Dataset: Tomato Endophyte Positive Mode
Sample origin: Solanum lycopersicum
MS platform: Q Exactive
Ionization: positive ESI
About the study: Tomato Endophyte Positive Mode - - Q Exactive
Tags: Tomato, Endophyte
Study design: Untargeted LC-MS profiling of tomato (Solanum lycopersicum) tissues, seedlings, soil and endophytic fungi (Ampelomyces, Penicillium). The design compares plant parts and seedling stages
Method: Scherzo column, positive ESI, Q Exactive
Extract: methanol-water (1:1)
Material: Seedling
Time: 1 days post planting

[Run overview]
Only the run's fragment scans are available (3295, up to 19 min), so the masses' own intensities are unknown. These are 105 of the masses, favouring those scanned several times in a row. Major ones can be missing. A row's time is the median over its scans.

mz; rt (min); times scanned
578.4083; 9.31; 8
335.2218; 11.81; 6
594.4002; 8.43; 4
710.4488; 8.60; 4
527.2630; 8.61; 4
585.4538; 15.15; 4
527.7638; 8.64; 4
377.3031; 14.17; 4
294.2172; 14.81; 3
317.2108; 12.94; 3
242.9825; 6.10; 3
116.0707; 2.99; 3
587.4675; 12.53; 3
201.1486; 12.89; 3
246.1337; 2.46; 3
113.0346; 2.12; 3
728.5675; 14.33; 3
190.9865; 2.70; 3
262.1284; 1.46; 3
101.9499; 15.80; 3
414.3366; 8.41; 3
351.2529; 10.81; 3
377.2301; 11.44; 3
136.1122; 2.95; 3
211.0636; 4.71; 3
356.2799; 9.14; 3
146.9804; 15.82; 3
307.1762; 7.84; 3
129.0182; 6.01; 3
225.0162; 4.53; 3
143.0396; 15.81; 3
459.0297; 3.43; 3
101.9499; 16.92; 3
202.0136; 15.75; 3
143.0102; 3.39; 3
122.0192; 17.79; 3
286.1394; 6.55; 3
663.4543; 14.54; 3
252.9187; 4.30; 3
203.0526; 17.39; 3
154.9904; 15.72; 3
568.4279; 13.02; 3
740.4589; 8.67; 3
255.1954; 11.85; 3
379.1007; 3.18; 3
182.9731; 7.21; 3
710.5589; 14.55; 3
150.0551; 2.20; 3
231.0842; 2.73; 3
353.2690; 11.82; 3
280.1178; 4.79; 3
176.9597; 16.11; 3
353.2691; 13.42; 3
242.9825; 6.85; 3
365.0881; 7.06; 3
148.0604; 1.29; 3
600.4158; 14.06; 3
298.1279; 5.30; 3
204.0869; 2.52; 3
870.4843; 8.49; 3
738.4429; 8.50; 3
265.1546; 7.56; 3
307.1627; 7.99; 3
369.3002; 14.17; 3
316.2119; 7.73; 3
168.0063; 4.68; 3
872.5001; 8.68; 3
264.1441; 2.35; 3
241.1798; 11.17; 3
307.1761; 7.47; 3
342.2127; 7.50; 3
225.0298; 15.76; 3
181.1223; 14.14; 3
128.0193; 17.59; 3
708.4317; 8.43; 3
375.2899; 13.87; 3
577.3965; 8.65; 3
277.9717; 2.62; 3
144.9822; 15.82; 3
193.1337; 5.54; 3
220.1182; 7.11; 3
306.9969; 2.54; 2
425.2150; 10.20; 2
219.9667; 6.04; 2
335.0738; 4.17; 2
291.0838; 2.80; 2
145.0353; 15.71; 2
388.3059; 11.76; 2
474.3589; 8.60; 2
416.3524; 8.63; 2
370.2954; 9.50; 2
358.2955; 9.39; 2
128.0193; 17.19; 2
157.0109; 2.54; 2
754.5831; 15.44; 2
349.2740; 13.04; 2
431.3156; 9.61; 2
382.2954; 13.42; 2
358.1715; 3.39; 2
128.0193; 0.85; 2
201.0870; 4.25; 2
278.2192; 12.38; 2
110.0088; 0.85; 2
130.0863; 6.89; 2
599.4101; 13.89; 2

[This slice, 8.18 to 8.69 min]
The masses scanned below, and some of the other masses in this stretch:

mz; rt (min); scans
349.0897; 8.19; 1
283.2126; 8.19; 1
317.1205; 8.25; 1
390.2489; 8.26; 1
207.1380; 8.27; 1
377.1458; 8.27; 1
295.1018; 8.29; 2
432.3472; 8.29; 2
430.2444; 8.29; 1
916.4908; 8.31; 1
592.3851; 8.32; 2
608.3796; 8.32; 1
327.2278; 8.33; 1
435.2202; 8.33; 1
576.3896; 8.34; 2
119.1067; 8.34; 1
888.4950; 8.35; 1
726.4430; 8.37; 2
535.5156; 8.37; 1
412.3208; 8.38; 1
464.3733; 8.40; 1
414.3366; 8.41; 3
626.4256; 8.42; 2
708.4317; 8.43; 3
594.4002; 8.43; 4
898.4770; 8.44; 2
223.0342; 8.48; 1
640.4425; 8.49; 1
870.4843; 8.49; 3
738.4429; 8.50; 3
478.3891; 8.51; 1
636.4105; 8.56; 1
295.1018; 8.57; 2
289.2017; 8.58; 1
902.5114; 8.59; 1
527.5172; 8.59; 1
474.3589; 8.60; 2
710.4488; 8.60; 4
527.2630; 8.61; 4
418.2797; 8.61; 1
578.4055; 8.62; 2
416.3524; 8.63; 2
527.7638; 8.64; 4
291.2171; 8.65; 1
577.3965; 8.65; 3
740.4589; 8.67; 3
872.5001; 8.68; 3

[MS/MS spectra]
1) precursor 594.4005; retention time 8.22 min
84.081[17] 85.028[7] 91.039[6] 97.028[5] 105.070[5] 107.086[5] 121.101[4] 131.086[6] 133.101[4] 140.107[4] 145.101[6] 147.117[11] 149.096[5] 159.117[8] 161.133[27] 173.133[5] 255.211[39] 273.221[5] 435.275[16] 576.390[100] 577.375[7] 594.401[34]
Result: C33H56NO8+; most likely C33H55NO8 as [M+H]+. No structure assigned. Class: Steroids and steroid derivatives.
Possible structures for C33H55NO8 [M+H]+ (probability): CC1CNC2(OC3CC4C5CCC6CC(OC7OC(CO)C(O)C(O)C7O)CCC6(C)C5CCC4(C)C3C2C)C(O)C1 (in silico) (0.12); something else (0.88)
Fragment ions: 84.081: C5H10N+; 85.028: C4H5O2+; 91.039: C3H7O3+; 97.028: C5H5O2+; 105.070: C8H9+; 107.086: C8H11+; 131.086: C10H11+; 140.107: C8H14NO+; 145.101: C11H13+; 147.117: C11H15+; 149.096: C10H13O+; 159.117: C12H15+; 161.133: C12H17+; 173.133: C13H17+; 255.211: C19H27+; 273.221: C19H29O+; 435.275: C25H39O6+ loss of C8H17NO2; 576.390: C33H54NO7+ loss of H2O; 577.375: C33H53O8+ loss of NH3; 594.401: precursor

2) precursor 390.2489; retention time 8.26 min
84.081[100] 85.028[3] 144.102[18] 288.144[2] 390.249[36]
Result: Precursor ion composition C19H36NO7+; no structure assigned.

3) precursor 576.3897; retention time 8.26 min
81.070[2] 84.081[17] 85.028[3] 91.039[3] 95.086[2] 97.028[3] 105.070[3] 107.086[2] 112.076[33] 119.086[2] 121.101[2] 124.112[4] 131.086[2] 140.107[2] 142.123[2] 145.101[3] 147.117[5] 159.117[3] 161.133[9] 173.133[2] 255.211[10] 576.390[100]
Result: Best ion formula, uncertain: C33H54NO7+.
Fragment ions: 81.070: C6H9+; 84.081: C5H10N+; 85.028: C4H5O2+; 91.039: C3H7O3+; 95.086: C7H11+; 97.028: C5H5O2+; 105.070: C8H9+; 107.086: C8H11+; 112.076: C6H10NO+; 119.086: C9H11+; 121.101: C9H13+; 124.112: C8H14N+; 131.086: C10H11+; 140.107: C8H14NO+; 142.123: C8H16NO+; 145.101: C11H13+; 147.117: C11H15+; 159.117: C12H15+; 161.133: C12H17+; 173.133: C13H17+; 255.211: C19H27+; 576.390: precursor

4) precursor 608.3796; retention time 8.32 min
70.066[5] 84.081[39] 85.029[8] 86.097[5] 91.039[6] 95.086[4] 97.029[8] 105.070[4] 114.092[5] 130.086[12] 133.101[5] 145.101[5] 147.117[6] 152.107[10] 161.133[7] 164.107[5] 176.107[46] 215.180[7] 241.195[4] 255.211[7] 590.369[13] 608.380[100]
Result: Ion formula C33H54NO9+; adduct and structure open. Class: Steroids and steroid derivatives.
Fragment ions: 70.066: C4H8N+; 84.081: C5H10N+; 85.029: C4H5O2+; 86.097: C5H12N+; 91.039: C3H7O3+; 95.086: C7H11+; 97.029: C5H5O2+; 105.070: C8H9+; 114.092: C6H12NO+; 130.086: C6H12NO2+; 133.101: C10H13+; 145.101: C11H13+; 147.117: C11H15+; 152.107: C9H14NO+; 161.133: C12H17+; 164.107: C10H14NO+; 176.107: C11H14NO+; 215.180: C16H23+; 241.195: C18H25+; 255.211: C19H27+; 590.369: C33H52NO8+ loss of H2O; 608.380: precursor

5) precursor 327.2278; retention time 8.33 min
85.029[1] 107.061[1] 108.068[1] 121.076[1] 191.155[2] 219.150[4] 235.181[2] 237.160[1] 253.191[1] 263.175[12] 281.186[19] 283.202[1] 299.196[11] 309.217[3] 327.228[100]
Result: Best ion formula, uncertain: C17H31N2O4+.
Fragment ions: 191.155: C12H19N2+ loss of C5H12O4; 235.181: C14H23N2O+ loss of C3H8O3; 237.160: C13H21N2O2+ loss of C4H10O2; 263.175: C15H23N2O2+; 281.186: C15H25N2O3+ loss of C2H6O; 299.196: C15H27N2O4+ loss of C2H4; 309.217: C17H29N2O3+ loss of H2O; 327.228: precursor

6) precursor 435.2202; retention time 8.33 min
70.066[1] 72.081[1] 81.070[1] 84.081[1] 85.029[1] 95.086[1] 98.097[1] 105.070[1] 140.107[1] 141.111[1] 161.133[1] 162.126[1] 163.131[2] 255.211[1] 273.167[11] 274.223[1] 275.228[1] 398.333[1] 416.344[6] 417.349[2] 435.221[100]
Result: Mass differences fit C6H10O5 to 273.167. By mass alone: 161.133 C12H17+, 105.070 C8H9+, 98.097 C6H12N+, 95.086 C7H11+, 84.081 C5H10N+, 81.070 C6H9+, 72.081 C4H10N+.

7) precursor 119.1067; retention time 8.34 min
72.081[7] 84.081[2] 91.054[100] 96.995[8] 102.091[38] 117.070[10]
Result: Best ion formula, uncertain: C6H15O2+. Much of the strong signal is not assigned to this ion.

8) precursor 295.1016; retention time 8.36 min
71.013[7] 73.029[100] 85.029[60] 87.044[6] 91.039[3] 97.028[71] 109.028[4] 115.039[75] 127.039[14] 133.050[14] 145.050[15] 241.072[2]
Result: Ion formula C11H19O9+; adduct and structure open.
Fragment ions: 71.013: C3H3O2+; 73.029: C3H5O2+; 85.029: C4H5O2+; 87.044: C4H7O2+; 97.028: C5H5O2+ loss of C6H14O7; 115.039: C5H7O3+ loss of C6H12O6; 127.039: C6H7O3+ loss of C5H12O6; 133.050: C5H9O4+ loss of C6H10O5; 145.050: C6H9O4+ loss of C5H10O5

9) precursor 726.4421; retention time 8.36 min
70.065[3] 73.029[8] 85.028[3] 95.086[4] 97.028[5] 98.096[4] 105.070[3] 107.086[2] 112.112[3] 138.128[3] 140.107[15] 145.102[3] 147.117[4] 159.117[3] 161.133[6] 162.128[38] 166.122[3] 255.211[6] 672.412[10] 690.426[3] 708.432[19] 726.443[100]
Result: C38H64NO12+; most likely C38H63NO12 as [M+H]+. No structure assigned. Class: Steroids and steroid derivatives.
Fragment ions: 70.065: C4H8N+; 73.029: C3H5O2+; 85.028: C4H5O2+; 95.086: C7H11+; 97.028: C5H5O2+; 98.096: C6H12N+; 105.070: C8H9+; 107.086: C8H11+; 112.112: C7H14N+; 138.128: C9H16N+; 140.107: C8H14NO+; 145.102: C11H13+; 147.117: C11H15+; 159.117: C12H15+; 161.133: C12H17+; 162.128: C11H16N+; 166.122: C10H16NO+; 255.211: C19H27+; 672.412: C38H58NO9+ loss of 3 H2O; 708.432: C38H62NO11+ loss of H2O; 726.443: precursor

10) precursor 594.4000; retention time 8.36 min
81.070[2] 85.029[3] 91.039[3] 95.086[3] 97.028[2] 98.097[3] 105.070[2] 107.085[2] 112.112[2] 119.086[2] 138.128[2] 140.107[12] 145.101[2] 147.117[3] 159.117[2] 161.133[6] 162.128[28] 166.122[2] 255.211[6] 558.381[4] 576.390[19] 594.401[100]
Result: Ion formula C33H56NO8+; adduct and structure open. Class: Steroids and steroid derivatives.
Fragment ions: 81.070: C6H9+; 85.029: C4H5O2+; 91.039: C3H7O3+; 95.086: C7H11+; 97.028: C5H5O2+; 98.097: C6H12N+; 105.070: C8H9+; 107.085: C8H11+; 112.112: C7H14N+; 119.086: C9H11+; 138.128: C9H16N+; 140.107: C8H14NO+; 145.101: C11H13+; 147.117: C11H15+; 159.117: C12H15+; 161.133: C12H17+; 162.128: C11H16N+; 166.122: C10H16NO+; 255.211: C19H27+; 558.381: C33H52NO6+ loss of 2 H2O; 576.390: C33H54NO7+ loss of H2O; 594.401: precursor

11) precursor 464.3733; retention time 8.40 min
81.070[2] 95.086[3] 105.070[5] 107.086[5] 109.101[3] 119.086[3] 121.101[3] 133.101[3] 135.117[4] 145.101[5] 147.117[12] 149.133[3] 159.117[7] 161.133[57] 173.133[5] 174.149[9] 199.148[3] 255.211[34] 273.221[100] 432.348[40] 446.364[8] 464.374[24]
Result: Ion formula C28H50NO4+; adduct and structure open. Class: Steroids and steroid derivatives.
Fragment ions: 105.070: C8H9+; 107.086: C8H11+; 145.101: C11H13+; 147.117: C11H15+; 159.117: C12H15+; 161.133: C12H17+; 173.133: C13H17+; 174.149: C9H20NO2+; 255.211: C19H27+; 273.221: C19H29O+ loss of C9H21NO3; 432.348: C27H46NO3+ loss of CH4O; 446.364: C28H48NO3+ loss of H2O; 464.374: precursor

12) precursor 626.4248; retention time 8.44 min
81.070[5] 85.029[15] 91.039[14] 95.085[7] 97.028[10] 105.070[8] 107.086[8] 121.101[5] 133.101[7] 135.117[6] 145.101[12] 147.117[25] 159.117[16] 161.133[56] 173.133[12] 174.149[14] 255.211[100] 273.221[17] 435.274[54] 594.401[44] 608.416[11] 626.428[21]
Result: C34H60NO9+; most likely C34H59NO9 as [M+H]+. No structure assigned. Class: Steroids and steroid derivatives.
Fragment ions: 81.070: C6H9+; 85.029: C4H5O2+; 91.039: C3H7O3+; 95.085: C7H11+; 97.028: C5H5O2+; 105.070: C8H9+; 107.086: C8H11+; 121.101: C9H13+; 133.101: C10H13+; 135.117: C10H15+; 145.101: C11H13+; 147.117: C11H15+; 159.117: C12H15+; 161.133: C12H17+; 173.133: C13H17+; 174.149: C9H20NO2+; 255.211: C19H27+; 273.221: C19H29O+; 435.274: C25H39O6+ loss of C9H21NO3; 594.401: C33H56NO8+ loss of CH4O; 608.416: C34H58NO8+ loss of H2O; 626.428: precursor

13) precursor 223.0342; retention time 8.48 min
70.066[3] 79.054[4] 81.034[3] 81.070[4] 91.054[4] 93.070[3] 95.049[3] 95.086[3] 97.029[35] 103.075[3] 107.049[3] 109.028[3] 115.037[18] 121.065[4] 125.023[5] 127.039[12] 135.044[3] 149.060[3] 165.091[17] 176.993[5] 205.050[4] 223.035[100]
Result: C5H13NaO6P+; most likely C5H13O6P as [M+Na]+. No structure assigned.
Possible structures for C5H13O6P [M+Na]+ (probability): 2,3-dihydroxypropyl ethyl hydrogen phosphate, CCOP(=O)(O)OCC(O)CO (0.19); 1,3-dihydroxypropan-2-yl ethyl hydrogen phosphate, CCOP(=O)(O)OC(CO)CO (0.11); something else (0.70)
Fragment ions: 81.034: C5H5O+; 97.029: C5H5O2+; 103.075: C5H11O2+ loss of H2NaO4P; 115.037: C3H8NaO3+ loss of C2H5O3P; 176.993: C3H7NaO5P+ loss of C2H6O; 223.035: precursor

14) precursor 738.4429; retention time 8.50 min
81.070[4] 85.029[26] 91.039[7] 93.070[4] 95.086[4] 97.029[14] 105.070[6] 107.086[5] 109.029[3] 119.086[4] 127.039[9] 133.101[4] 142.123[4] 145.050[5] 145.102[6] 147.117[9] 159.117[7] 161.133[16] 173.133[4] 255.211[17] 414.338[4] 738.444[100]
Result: C39H64NO12+; most likely C39H63NO12 as [M+H]+. No structure assigned. Class: Steroids and steroid derivatives.
Fragment ions: 81.070: C6H9+; 85.029: C4H5O2+; 91.039: C3H7O3+; 93.070: C7H9+; 95.086: C7H11+; 97.029: C5H5O2+; 105.070: C8H9+; 107.086: C8H11+; 109.029: C6H5O2+; 119.086: C9H11+; 127.039: C6H7O3+; 133.101: C10H13+; 142.123: C8H16NO+; 145.050: C6H9O4+; 145.102: C11H13+; 147.117: C11H15+; 159.117: C12H15+; 161.133: C12H17+; 173.133: C13H17+; 255.211: C19H27+; 414.338: C27H44NO2+; 738.444: precursor

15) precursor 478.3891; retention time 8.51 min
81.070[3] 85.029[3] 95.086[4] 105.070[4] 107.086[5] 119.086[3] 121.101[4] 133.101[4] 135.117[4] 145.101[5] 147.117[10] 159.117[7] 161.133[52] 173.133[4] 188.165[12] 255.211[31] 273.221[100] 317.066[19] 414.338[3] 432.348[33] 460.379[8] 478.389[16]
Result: Ion formula C29H52NO4+; adduct and structure open. Class: Steroids and steroid derivatives.
Fragment ions: 95.086: C7H11+; 107.086: C8H11+; 145.101: C11H13+; 147.117: C11H15+; 159.117: C12H15+; 161.133: C12H17+; 173.133: C13H17+; 188.165: C10H22NO2+; 255.211: C19H27+; 273.221: C19H29O+; 432.348: C27H46NO3+ loss of C2H6O; 460.379: C29H50NO3+ loss of H2O; 478.389: precursor

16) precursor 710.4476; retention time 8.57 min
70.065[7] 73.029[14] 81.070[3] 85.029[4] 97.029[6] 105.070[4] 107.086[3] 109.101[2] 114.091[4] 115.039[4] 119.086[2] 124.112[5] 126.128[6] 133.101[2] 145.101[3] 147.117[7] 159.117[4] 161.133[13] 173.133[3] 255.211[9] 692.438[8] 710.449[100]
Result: Tentatively CC1CCC2(NC1)OC1CC3C4CCC5CC(OC6OC(CO)C(OC7OCC(O)C(O)C7O)C(O)C6O)CCC5(C)C4CCC3(C)C1C2C or a related isomer (C38H63NO11, [M+H]+). Class: Steroids and steroid derivatives.
Possible structures for C38H63NO11 [M+H]+ (probability): CC1CCC2(NC1)OC1CC3C4CCC5CC(OC6OC(CO)C(OC7OCC(O)C(O)C7O)C(O)C6O)CCC5(C)C4CCC3(C)C1C2C (0.33); CC1CCC2(NC1)OC1CC3C4CCC5CC(OC6OC(CO)C(O)C(OC7OCC(O)C(O)C7O)C6O)CCC5(C)C4CCC3(C)C1C2C (0.04); CC1CCC2(NC1)OC1CC3C4CCC5CC(OC6OC(COC7OCC(O)C(O)C7O)C(O)C(O)C6O)CCC5(C)C4CCC3(C)C1C2C (0.03); something else (0.60)
Fragment ions: 70.065: C4H8N+; 73.029: C3H5O2+; 81.070: C6H9+; 85.029: C4H5O2+; 97.029: C5H5O2+; 105.070: C8H9+; 107.086: C8H11+; 109.101: C8H13+; 114.091: C6H12NO+; 115.039: C5H7O3+; 119.086: C9H11+; 124.112: C8H14N+; 126.128: C8H16N+; 133.101: C10H13+; 145.101: C11H13+; 147.117: C11H15+; 159.117: C12H15+; 161.133: C12H17+; 173.133: C13H17+; 255.211: C19H27+; 692.438: C38H62NO10+ loss of H2O; 710.449: precursor

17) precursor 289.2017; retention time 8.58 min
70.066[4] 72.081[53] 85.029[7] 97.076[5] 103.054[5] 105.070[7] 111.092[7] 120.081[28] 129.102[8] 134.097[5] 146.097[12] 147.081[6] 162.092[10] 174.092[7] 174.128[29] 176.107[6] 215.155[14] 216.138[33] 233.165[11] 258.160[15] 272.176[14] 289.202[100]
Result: Level 4: C16H24N4O | [M+H]+.
Fragment ions: 70.066: C4H8N+; 72.081: C4H10N+; 97.076: C5H9N2+ loss of C11H16N2O; 103.054: C8H7+ loss of C8H18N4O; 105.070: C8H9+ loss of C8H16N4O; 111.092: C6H11N2+ loss of C10H14N2O; 120.081: C8H10N+ loss of C8H15N3O; 129.102: C6H13N2O+ loss of C10H12N2; 134.097: C9H12N+ loss of C7H13N3O; 146.097: C10H12N+ loss of C6H13N3O; 147.081: C10H11O+ loss of C6H14N4; 162.092: C10H12NO+ loss of C6H13N3; 174.092: C11H12NO+ loss of C5H13N3; 174.128: C12H16N+ loss of C4H9N3O; 176.107: C11H14NO+ loss of C5H11N3; 215.155: C14H19N2+ loss of C2H6N2O; 216.138: C14H18NO+ loss of C2H7N3; 233.165: C14H21N2O+ loss of C2H4N2; 258.160: C15H20N3O+ loss of CH5N; 272.176: C16H22N3O+ loss of NH3; 289.202: precursor

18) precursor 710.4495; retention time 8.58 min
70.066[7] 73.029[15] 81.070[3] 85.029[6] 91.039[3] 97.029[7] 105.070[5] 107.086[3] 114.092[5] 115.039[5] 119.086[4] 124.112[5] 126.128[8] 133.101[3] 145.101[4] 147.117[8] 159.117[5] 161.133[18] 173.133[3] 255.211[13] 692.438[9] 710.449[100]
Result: Tentatively CC1CCC2(NC1)OC1CC3C4CCC5CC(OC6OC(CO)C(OC7OCC(O)C(O)C7O)C(O)C6O)CCC5(C)C4CCC3(C)C1C2C or a related isomer (C38H63NO11, [M+H]+). Class: Steroids and steroid derivatives.
Possible structures for C38H63NO11 [M+H]+ (probability): CC1CCC2(NC1)OC1CC3C4CCC5CC(OC6OC(CO)C(OC7OCC(O)C(O)C7O)C(O)C6O)CCC5(C)C4CCC3(C)C1C2C (0.33); CC1CCC2(NC1)OC1CC3C4CCC5CC(OC6OC(CO)C(O)C(OC7OCC(O)C(O)C7O)C6O)CCC5(C)C4CCC3(C)C1C2C (0.04); CC1CCC2(NC1)OC1CC3C4CCC5CC(OC6OC(COC7OCC(O)C(O)C7O)C(O)C(O)C6O)CCC5(C)C4CCC3(C)C1C2C (0.03); something else (0.60)
Fragment ions: 70.066: C4H8N+; 73.029: C3H5O2+; 81.070: C6H9+; 85.029: C4H5O2+; 91.039: C3H7O3+; 97.029: C5H5O2+; 105.070: C8H9+; 107.086: C8H11+; 114.092: C6H12NO+; 115.039: C5H7O3+; 119.086: C9H11+; 124.112: C8H14N+; 126.128: C8H16N+; 133.101: C10H13+; 145.101: C11H13+; 147.117: C11H15+; 159.117: C12H15+; 161.133: C12H17+; 173.133: C13H17+; 255.211: C19H27+; 692.438: C38H62NO10+ loss of H2O; 710.449: precursor

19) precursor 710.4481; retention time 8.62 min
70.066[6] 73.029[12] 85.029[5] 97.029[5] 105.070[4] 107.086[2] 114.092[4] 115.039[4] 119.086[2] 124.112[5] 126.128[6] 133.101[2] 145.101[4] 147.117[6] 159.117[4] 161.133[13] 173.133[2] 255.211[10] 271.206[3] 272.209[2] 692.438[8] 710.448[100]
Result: Tentatively CC1CCC2(NC1)OC1CC3C4CCC5CC(OC6OC(CO)C(OC7OCC(O)C(O)C7O)C(O)C6O)CCC5(C)C4CCC3(C)C1C2C or a related isomer (C38H63NO11, [M+H]+). Class: Steroids and steroid derivatives.
Possible structures for C38H63NO11 [M+H]+ (probability): CC1CCC2(NC1)OC1CC3C4CCC5CC(OC6OC(CO)C(OC7OCC(O)C(O)C7O)C(O)C6O)CCC5(C)C4CCC3(C)C1C2C (0.33); CC1CCC2(NC1)OC1CC3C4CCC5CC(OC6OC(CO)C(O)C(OC7OCC(O)C(O)C7O)C6O)CCC5(C)C4CCC3(C)C1C2C (0.04); CC1CCC2(NC1)OC1CC3C4CCC5CC(OC6OC(COC7OCC(O)C(O)C7O)C(O)C(O)C6O)CCC5(C)C4CCC3(C)C1C2C (0.03); something else (0.60)
Fragment ions: 70.066: C4H8N+; 73.029: C3H5O2+; 85.029: C4H5O2+; 97.029: C5H5O2+; 105.070: C8H9+; 107.086: C8H11+; 114.092: C6H12NO+; 115.039: C5H7O3+; 119.086: C9H11+; 124.112: C8H14N+; 126.128: C8H16N+; 133.101: C10H13+; 145.101: C11H13+; 147.117: C11H15+; 159.117: C12H15+; 161.133: C12H17+; 173.133: C13H17+; 255.211: C19H27+; 271.206: C19H27O+; 692.438: C38H62NO10+ loss of H2O; 710.448: precursor

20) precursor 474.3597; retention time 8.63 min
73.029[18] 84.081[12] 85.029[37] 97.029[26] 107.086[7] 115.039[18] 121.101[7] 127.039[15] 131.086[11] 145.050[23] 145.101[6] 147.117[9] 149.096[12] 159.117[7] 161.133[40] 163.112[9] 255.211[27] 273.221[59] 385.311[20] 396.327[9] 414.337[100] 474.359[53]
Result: Mass differences fit C2H4O2 to 414.337. Formula candidates: C29H48NO4+ 0.81. If C29H48NO4+: assigned ions: 414.337 C27H44NO2+, 396.327 C27H42NO+, 385.311 C26H41O2+, 273.221 C19H29O+, 255.211 C19H27+, 163.112 C11H15O+, 161.133 C12H17+, 159.117 C12H15+, 149.096 C10H13O+, 147.117 C11H15+, 145.101 C11H13+, 145.050 C6H9O4+, 131.086 C10H11+, 127.039 C6H7O3+, 121.101 C9H13+, 115.039 C5H7O3+, 107.086 C8H11+, 97.029 C5H5O2+, 85.029 C4H5O2+, 84.081 C5H10N+, 73.029 C3H5O2+.

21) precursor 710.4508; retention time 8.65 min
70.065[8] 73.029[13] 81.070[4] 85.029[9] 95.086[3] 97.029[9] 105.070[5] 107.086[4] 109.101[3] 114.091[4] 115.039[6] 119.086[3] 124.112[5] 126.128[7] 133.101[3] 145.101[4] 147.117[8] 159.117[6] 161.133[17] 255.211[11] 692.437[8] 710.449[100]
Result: Tentatively CC1CCC2(NC1)OC1CC3C4CCC5CC(OC6OC(CO)C(OC7OCC(O)C(O)C7O)C(O)C6O)CCC5(C)C4CCC3(C)C1C2C or a related isomer (C38H63NO11, [M+H]+). Class: Steroids and steroid derivatives.
Possible structures for C38H63NO11 [M+H]+ (probability): CC1CCC2(NC1)OC1CC3C4CCC5CC(OC6OC(CO)C(OC7OCC(O)C(O)C7O)C(O)C6O)CCC5(C)C4CCC3(C)C1C2C (0.33); CC1CCC2(NC1)OC1CC3C4CCC5CC(OC6OC(CO)C(O)C(OC7OCC(O)C(O)C7O)C6O)CCC5(C)C4CCC3(C)C1C2C (0.04); CC1CCC2(NC1)OC1CC3C4CCC5CC(OC6OC(COC7OCC(O)C(O)C7O)C(O)C(O)C6O)CCC5(C)C4CCC3(C)C1C2C (0.03); something else (0.60)
Fragment ions: 70.065: C4H8N+; 73.029: C3H5O2+; 81.070: C6H9+; 85.029: C4H5O2+; 95.086: C7H11+; 97.029: C5H5O2+; 105.070: C8H9+; 107.086: C8H11+; 109.101: C8H13+; 114.091: C6H12NO+; 115.039: C5H7O3+; 119.086: C9H11+; 124.112: C8H14N+; 126.128: C8H16N+; 133.101: C10H13+; 145.101: C11H13+; 147.117: C11H15+; 159.117: C12H15+; 161.133: C12H17+; 255.211: C19H27+; 692.437: C38H62NO10+ loss of H2O; 710.449: precursor

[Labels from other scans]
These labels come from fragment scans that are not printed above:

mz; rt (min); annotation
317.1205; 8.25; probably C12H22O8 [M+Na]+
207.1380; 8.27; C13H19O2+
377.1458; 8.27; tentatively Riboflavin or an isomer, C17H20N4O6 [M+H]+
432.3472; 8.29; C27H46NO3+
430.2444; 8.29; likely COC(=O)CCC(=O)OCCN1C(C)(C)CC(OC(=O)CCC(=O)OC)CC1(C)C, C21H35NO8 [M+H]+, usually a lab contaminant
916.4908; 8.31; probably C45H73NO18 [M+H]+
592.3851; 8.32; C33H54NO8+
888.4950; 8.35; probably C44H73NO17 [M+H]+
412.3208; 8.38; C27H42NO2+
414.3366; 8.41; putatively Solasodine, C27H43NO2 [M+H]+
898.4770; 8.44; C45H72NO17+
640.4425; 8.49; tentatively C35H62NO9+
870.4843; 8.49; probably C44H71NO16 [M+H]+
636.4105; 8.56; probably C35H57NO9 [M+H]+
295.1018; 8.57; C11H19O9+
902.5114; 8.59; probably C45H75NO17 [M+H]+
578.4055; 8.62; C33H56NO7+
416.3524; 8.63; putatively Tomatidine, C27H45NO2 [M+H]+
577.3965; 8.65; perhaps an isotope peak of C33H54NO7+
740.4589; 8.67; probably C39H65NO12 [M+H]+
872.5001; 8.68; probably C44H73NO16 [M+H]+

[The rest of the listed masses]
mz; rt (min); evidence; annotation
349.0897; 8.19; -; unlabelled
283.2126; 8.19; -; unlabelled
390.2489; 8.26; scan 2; C19H36NO7+
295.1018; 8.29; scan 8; C11H19O9+
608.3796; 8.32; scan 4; C33H54NO9+
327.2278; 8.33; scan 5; tentatively C17H31N2O4+
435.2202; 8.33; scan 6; unlabelled
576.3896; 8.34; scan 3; tentatively C33H54NO7+
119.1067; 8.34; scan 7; tentatively C6H15O2+ (the spectrum may be mixed)
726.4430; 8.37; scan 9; probably C38H63NO12 [M+H]+
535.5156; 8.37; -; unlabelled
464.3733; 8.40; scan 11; C28H50NO4+
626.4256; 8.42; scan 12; probably C34H59NO9 [M+H]+
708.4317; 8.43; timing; probably [M+H-H2O]+ of the molecule that gives 726.4430 (C38H63NO12)
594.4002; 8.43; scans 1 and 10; probably C33H55NO8 [M+H]+
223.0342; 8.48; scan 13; probably C5H13O6P [M+Na]+
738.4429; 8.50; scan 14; probably C39H63NO12 [M+H]+
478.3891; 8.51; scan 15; C29H52NO4+
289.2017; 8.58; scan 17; probably C16H24N4O [M+H]+
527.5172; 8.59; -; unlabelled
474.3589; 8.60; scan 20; unlabelled
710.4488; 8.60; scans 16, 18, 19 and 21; tentatively CC1CCC2(NC1)OC1CC3C4CCC5CC(OC6OC(CO)C(OC7OCC(O)C(O)C7O)C(O)C6O)CCC5(C)C4CCC3(C)C1C2C or an isomer, C38H63NO11 [M+H]+
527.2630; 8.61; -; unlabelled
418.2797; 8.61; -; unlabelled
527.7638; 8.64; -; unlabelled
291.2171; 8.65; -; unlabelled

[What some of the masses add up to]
- At 8.37 min, 2 masses probably come from one molecule, C38H63NO12: 726.4430 [M+H]+ and 708.4317 [M+H-H2O]+.